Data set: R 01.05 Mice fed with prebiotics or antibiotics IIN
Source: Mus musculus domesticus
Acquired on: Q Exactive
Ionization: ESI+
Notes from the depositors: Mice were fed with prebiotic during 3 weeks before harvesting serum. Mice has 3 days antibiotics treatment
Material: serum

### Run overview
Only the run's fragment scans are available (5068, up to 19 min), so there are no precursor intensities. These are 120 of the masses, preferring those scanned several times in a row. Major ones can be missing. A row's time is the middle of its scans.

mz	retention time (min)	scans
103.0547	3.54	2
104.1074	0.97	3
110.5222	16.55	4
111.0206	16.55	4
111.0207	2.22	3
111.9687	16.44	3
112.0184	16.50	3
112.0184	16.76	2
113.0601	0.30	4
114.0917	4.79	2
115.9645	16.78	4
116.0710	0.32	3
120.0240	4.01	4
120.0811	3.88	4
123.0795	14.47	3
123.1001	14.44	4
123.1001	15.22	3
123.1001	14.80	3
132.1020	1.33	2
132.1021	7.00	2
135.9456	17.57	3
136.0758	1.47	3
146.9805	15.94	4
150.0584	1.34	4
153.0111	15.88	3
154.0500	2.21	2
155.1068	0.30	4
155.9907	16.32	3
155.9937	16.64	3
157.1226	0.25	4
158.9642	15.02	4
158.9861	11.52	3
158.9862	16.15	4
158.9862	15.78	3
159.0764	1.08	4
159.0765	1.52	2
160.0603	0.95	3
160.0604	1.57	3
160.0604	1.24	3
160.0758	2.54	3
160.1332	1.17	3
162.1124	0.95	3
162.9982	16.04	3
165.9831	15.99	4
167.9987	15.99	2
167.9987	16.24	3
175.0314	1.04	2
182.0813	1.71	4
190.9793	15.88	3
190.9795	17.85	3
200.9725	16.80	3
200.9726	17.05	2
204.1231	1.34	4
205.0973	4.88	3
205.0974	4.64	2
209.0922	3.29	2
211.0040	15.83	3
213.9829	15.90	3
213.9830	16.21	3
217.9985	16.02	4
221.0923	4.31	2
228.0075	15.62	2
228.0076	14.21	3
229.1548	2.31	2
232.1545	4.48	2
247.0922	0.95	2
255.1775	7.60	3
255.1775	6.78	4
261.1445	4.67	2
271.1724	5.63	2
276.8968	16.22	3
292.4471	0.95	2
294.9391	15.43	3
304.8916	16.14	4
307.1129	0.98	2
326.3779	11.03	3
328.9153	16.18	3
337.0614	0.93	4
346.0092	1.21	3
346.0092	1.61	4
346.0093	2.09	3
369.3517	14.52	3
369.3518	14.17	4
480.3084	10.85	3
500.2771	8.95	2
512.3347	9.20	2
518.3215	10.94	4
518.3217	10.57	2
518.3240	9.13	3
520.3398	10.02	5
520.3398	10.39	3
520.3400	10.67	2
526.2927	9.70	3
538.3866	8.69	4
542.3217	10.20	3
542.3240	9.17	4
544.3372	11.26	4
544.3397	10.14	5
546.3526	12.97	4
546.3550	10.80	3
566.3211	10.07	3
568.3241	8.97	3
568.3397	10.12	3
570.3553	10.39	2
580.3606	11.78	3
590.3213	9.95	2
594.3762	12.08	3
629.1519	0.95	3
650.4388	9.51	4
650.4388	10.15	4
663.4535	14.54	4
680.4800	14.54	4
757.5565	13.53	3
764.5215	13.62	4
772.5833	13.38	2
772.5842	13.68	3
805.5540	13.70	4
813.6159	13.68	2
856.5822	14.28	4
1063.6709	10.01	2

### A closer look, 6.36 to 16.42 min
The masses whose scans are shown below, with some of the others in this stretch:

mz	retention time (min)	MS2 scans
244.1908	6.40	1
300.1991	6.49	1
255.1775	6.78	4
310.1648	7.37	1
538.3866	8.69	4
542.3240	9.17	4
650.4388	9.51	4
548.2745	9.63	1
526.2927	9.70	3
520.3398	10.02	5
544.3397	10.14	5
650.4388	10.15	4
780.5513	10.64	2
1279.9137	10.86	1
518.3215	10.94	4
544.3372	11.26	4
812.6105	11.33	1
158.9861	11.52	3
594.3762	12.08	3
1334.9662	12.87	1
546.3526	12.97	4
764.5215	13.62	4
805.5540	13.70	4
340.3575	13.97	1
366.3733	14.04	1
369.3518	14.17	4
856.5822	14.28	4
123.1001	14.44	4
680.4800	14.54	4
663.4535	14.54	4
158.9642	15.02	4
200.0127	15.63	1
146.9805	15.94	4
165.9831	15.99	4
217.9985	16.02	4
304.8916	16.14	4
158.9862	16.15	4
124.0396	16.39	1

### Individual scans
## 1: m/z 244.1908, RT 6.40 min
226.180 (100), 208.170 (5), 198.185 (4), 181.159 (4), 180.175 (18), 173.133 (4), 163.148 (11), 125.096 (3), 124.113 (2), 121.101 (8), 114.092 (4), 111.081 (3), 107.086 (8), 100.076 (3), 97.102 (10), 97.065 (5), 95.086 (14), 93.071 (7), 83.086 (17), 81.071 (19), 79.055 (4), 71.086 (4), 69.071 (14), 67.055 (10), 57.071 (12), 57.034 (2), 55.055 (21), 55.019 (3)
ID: Likely formula C13H25NO3 ([M+H]+, ion C13H26NO3+). Estimated probability 0.97. Likely class: Fatty Acyls.
Peak formulas, by exact mass:
55.055 = C4H7+
57.071 = C4H9+
67.055 = C5H7+
69.071 = C5H9+
71.086 = C5H11+
81.071 = C6H9+
83.086 = C6H11+
93.071 = C7H9+
95.086 = C7H11+
97.065 = C6H9O+
97.102 = C7H13+
107.086 = C8H11+
121.101 = C9H13+
163.148 = C12H19+
180.175 = C12H22N+
181.159 = C12H21O+
208.170 = C13H22NO+
Possible structures for C13H25NO3 [M+H]+ (probability):
13-amino-13-oxotridecanoic acid, NC(=O)CCCCCCCCCCCC(=O)O (in silico) (0.21)
something else (0.79)

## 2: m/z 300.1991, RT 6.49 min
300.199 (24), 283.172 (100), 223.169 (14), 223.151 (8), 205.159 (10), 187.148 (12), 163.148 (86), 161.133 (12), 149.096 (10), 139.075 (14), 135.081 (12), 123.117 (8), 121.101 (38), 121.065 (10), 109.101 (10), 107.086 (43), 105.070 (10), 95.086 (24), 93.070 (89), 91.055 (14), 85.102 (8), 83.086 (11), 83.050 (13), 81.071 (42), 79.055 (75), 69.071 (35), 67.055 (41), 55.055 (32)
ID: Composition C16H30NO2S+; not identified further. Estimated probability 0.93.
Peak formulas, by exact mass:
55.055 = C4H7+
67.055 = C5H7+
69.071 = C5H9+
79.055 = C6H7+
81.071 = C6H9+
83.050 = C5H7O+
83.086 = C6H11+
85.102 = C6H13+
91.055 = C7H7+
93.070 = C7H9+
95.086 = C7H11+
105.070 = C8H9+
107.086 = C8H11+
109.101 = C8H13+
121.065 = C8H9O+
121.101 = C9H13+
123.117 = C9H15+
135.081 = C9H11O+
139.075 = C8H11O2+
149.096 = C10H13O+
161.133 = C12H17+
163.148 = C12H19+
187.148 = C14H19+
205.159 = C14H21O+
223.169 = C14H23O2+
300.199 = precursor

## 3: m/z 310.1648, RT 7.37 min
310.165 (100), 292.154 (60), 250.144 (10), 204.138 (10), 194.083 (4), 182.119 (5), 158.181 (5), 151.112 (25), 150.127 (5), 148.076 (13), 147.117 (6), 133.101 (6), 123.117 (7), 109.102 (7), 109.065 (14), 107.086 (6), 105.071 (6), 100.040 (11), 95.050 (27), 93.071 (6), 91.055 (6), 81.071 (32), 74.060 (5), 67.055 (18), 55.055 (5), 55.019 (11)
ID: Composition C16H24NO5+; not identified further. Estimated probability 0.99.
Peak formulas, by exact mass:
55.019 = C3H3O+
55.055 = C4H7+
67.055 = C5H7+
74.060 = C3H8NO+
81.071 = C6H9+
91.055 = C7H7+
93.071 = C7H9+
95.050 = C6H7O+
100.040 = C4H6NO2+
105.071 = C8H9+
107.086 = C8H11+
109.065 = C7H9O+
109.102 = C8H13+
123.117 = C9H15+
133.101 = C10H13+
147.117 = C11H15+
148.076 = C9H10NO+
151.112 = C10H15O+
182.119 = C10H16NO2+
194.083 = C10H12NO3+
204.138 = C13H18NO+
310.165 = precursor

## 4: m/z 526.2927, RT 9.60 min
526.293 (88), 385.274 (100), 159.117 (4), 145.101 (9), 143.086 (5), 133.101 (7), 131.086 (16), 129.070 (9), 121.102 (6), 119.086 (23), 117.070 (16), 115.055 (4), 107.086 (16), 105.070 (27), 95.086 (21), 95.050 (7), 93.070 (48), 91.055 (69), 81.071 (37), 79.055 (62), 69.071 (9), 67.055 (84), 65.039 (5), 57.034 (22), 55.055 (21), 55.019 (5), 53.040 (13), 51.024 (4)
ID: lysophosphatidylethanolamine; LPE 22:6; C27H44NO7P; [M+H]+.
Peak formulas, by exact mass:
51.024 = C4H3+
53.040 = C4H5+
55.019 = C3H3O+
55.055 = C4H7+
57.034 = C3H5O+
65.039 = C5H5+
67.055 = C5H7+
69.071 = C5H9+
79.055 = C6H7+
81.071 = C6H9+
91.055 = C7H7+
93.070 = C7H9+
95.050 = C6H7O+
95.086 = C7H11+
105.070 = C8H9+
107.086 = C8H11+
115.055 = C9H7+
117.070 = C9H9+
119.086 = C9H11+
121.102 = C9H13+
129.070 = C10H9+
131.086 = C10H11+
133.101 = C10H13+
143.086 = C11H11+
145.101 = C11H13+
159.117 = C12H15+
526.293 = precursor

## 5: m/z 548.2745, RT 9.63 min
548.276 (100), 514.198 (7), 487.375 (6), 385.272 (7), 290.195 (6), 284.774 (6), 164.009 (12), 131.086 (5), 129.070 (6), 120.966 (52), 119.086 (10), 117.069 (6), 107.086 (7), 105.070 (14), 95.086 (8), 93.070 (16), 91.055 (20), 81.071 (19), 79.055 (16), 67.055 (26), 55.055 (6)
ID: Appears at about the same time as scan 4, and together they fit one molecule, C27H44NO7P, as [M+H]+ there and [M+Na]+ here. So this ion is probably C27H44NNaO7P+.
Peak formulas, by exact mass:
55.055 = C4H7+
67.055 = C5H7+
79.055 = C6H7+
81.071 = C6H9+
91.055 = C7H7+
93.070 = C7H9+
95.086 = C7H11+
105.070 = C8H9+
107.086 = C8H11+
119.086 = C9H11+
129.070 = C10H9+
131.086 = C10H11+
164.009 = C2H8NNaO4P+
548.276 = precursor

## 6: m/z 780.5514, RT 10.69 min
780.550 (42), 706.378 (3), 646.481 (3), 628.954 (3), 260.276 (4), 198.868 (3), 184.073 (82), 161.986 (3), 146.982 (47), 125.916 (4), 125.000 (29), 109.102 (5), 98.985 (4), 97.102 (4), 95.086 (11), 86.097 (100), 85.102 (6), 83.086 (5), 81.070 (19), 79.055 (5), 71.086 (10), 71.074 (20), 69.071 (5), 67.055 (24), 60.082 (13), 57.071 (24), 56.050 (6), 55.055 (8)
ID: Probably PC 34:2, C42H80NO8P, as [M+Na]+. Another ion of the same compound would help confirm this. Estimated probability 0.90.
Peak formulas, by exact mass:
55.055 = C4H7+
56.050 = C3H6N+
57.071 = C4H9+
60.082 = C3H10N+
67.055 = C5H7+
69.071 = C5H9+
71.086 = C5H11+
79.055 = C6H7+
81.070 = C6H9+
83.086 = C6H11+
85.102 = C6H13+
86.097 = C5H12N+
95.086 = C7H11+
97.102 = C7H13+
109.102 = C8H13+
146.982 = C2H5NaO4P+
780.550 = precursor

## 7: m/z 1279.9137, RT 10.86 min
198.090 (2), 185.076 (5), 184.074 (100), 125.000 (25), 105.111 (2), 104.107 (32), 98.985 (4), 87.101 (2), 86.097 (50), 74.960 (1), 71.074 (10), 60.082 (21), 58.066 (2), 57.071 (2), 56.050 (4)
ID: Fragments with one fitting formula: 104.107 C5H14NO+, 86.097 C5H12N+, 60.082 C3H10N+. Often a marker: 104.107 (choline); isomers are possible.

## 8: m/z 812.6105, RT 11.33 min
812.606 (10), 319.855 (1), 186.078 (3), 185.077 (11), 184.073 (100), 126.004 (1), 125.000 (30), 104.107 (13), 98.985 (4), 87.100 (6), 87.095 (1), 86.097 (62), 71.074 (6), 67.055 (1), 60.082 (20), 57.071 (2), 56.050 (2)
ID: Fragments with one fitting formula: 104.107 C5H14NO+, 86.097 C5H12N+, 60.082 C3H10N+.

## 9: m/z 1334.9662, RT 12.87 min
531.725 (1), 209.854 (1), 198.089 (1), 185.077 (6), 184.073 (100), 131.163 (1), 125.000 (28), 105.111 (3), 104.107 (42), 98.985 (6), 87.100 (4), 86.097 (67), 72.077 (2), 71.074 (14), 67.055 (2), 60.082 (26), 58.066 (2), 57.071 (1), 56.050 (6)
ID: Fragments with one fitting formula: 104.107 C5H14NO+, 86.097 C5H12N+, 60.082 C3H10N+. Often a marker: 104.107 (choline); isomers are possible.

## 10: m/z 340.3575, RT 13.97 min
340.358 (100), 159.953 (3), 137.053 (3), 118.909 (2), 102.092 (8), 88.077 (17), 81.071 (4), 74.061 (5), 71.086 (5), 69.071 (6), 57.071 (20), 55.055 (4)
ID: [M+H]+ of C22H45NO; a weak lead is Docosanamide, CCCCCCCCCCCCCCCCCCCCCC(N)=O or something close to it. Estimated probability 0.62.
Peak formulas, by exact mass:
55.055 = C4H7+
57.071 = C4H9+
69.071 = C5H9+
71.086 = C5H11+
74.061 = C3H8NO+
81.071 = C6H9+
88.077 = C4H10NO+
102.092 = C5H12NO+
340.358 = precursor

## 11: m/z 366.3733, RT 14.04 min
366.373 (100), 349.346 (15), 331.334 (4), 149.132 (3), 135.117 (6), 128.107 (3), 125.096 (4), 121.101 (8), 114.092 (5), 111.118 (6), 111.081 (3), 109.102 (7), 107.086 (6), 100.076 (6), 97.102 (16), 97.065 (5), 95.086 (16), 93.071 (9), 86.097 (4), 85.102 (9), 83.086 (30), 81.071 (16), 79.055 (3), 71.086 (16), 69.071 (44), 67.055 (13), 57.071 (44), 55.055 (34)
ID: Likely formula C24H47NO ([M+H]+, ion C24H48NO+). Estimated probability 0.93. Likely class: Fatty Acyls.
Peak formulas, by exact mass:
55.055 = C4H7+
57.071 = C4H9+
67.055 = C5H7+
69.071 = C5H9+
71.086 = C5H11+
79.055 = C6H7+
81.071 = C6H9+
83.086 = C6H11+
85.102 = C6H13+
86.097 = C5H12N+
93.071 = C7H9+
95.086 = C7H11+
97.065 = C6H9O+
97.102 = C7H13+
100.076 = C5H10NO+
107.086 = C8H11+
109.102 = C8H13+
111.081 = C7H11O+
111.118 = C8H15+
114.092 = C6H12NO+
121.101 = C9H13+
125.096 = C8H13O+
128.107 = C7H14NO+
135.117 = C10H15+
149.132 = C11H17+
366.373 = precursor

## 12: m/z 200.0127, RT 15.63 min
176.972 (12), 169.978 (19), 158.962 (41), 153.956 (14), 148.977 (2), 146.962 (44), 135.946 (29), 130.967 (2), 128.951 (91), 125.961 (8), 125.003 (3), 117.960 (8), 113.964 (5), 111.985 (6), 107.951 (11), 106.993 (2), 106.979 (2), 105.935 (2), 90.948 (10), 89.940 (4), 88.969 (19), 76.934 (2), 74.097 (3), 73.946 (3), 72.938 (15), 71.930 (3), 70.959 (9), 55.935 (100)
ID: Reads as inorganic or metal-containing ion. Estimated probability 0.80.

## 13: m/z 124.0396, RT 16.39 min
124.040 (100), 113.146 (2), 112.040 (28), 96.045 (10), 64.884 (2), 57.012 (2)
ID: Likely formula C6H5NO2 ([M+H]+, ion C6H6NO2+). Estimated probability 0.72.
Peak formulas, by exact mass:
96.045 = C5H6NO+
124.040 = precursor
Possible structures for C6H5NO2 [M+H]+ (probability):
Isonicotinic acid, O=C(O)c1ccncc1 (0.15)
something else (0.85)

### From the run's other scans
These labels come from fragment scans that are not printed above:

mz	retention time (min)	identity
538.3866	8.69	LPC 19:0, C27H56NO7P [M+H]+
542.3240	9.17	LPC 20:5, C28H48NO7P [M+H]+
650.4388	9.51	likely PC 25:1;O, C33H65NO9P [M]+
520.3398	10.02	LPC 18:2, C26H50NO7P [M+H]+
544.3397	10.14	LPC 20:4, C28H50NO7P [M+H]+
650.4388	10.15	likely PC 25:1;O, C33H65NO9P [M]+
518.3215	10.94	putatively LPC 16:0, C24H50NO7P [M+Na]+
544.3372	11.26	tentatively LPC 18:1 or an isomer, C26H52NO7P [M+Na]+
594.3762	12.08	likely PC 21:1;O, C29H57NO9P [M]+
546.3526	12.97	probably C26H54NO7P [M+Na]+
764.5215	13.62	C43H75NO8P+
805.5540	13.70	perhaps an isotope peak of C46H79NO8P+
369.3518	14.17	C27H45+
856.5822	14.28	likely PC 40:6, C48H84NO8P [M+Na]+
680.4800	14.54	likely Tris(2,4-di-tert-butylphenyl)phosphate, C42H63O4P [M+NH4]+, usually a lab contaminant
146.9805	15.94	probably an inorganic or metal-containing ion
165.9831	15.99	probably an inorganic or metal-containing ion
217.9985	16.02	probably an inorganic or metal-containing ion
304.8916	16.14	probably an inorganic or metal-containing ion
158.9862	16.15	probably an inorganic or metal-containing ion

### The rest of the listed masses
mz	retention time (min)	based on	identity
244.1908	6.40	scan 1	probably C13H25NO3 [M+H]+
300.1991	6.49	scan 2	C16H30NO2S+
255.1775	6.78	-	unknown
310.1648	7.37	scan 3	C16H24NO5+
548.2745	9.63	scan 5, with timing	probably [M+Na]+ of the molecule that gives 526.2927 (LPE 22:6)
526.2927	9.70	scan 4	LPE 22:6, C27H44NO7P [M+H]+
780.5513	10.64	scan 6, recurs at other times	likely PC 34:2, C42H80NO8P [M+Na]+ (perhaps background, or a peak's tail)
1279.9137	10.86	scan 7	unknown
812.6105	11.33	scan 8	unknown
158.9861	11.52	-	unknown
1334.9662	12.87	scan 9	unknown
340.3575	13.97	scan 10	tentatively Docosanamide or an isomer, C22H45NO [M+H]+, usually a lab contaminant
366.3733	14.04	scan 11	probably C24H47NO [M+H]+
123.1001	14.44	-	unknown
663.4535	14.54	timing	probably [M+H]+ of the molecule that gives 680.4800 (likely Tris(2,4-di-tert-butylphenyl)phosphate), usually a lab contaminant
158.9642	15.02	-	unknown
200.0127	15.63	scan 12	probably an inorganic or metal-containing ion
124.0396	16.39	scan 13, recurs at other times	probably C6H5NO2 [M+H]+ (perhaps background, or a peak's tail)

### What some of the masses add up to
- At 9.70 min, 2 masses probably come from one molecule, LPE 22:6 (C27H44NO7P): 526.2927 [M+H]+ and 548.2745 [M+Na]+.
- At 14.54 min, 2 masses probably come from one molecule, likely Tris(2,4-di-tert-butylphenyl)phosphate (C42H63O4P), usually a lab contaminant: 680.4800 [M+NH4]+ and 663.4535 [M+H]+.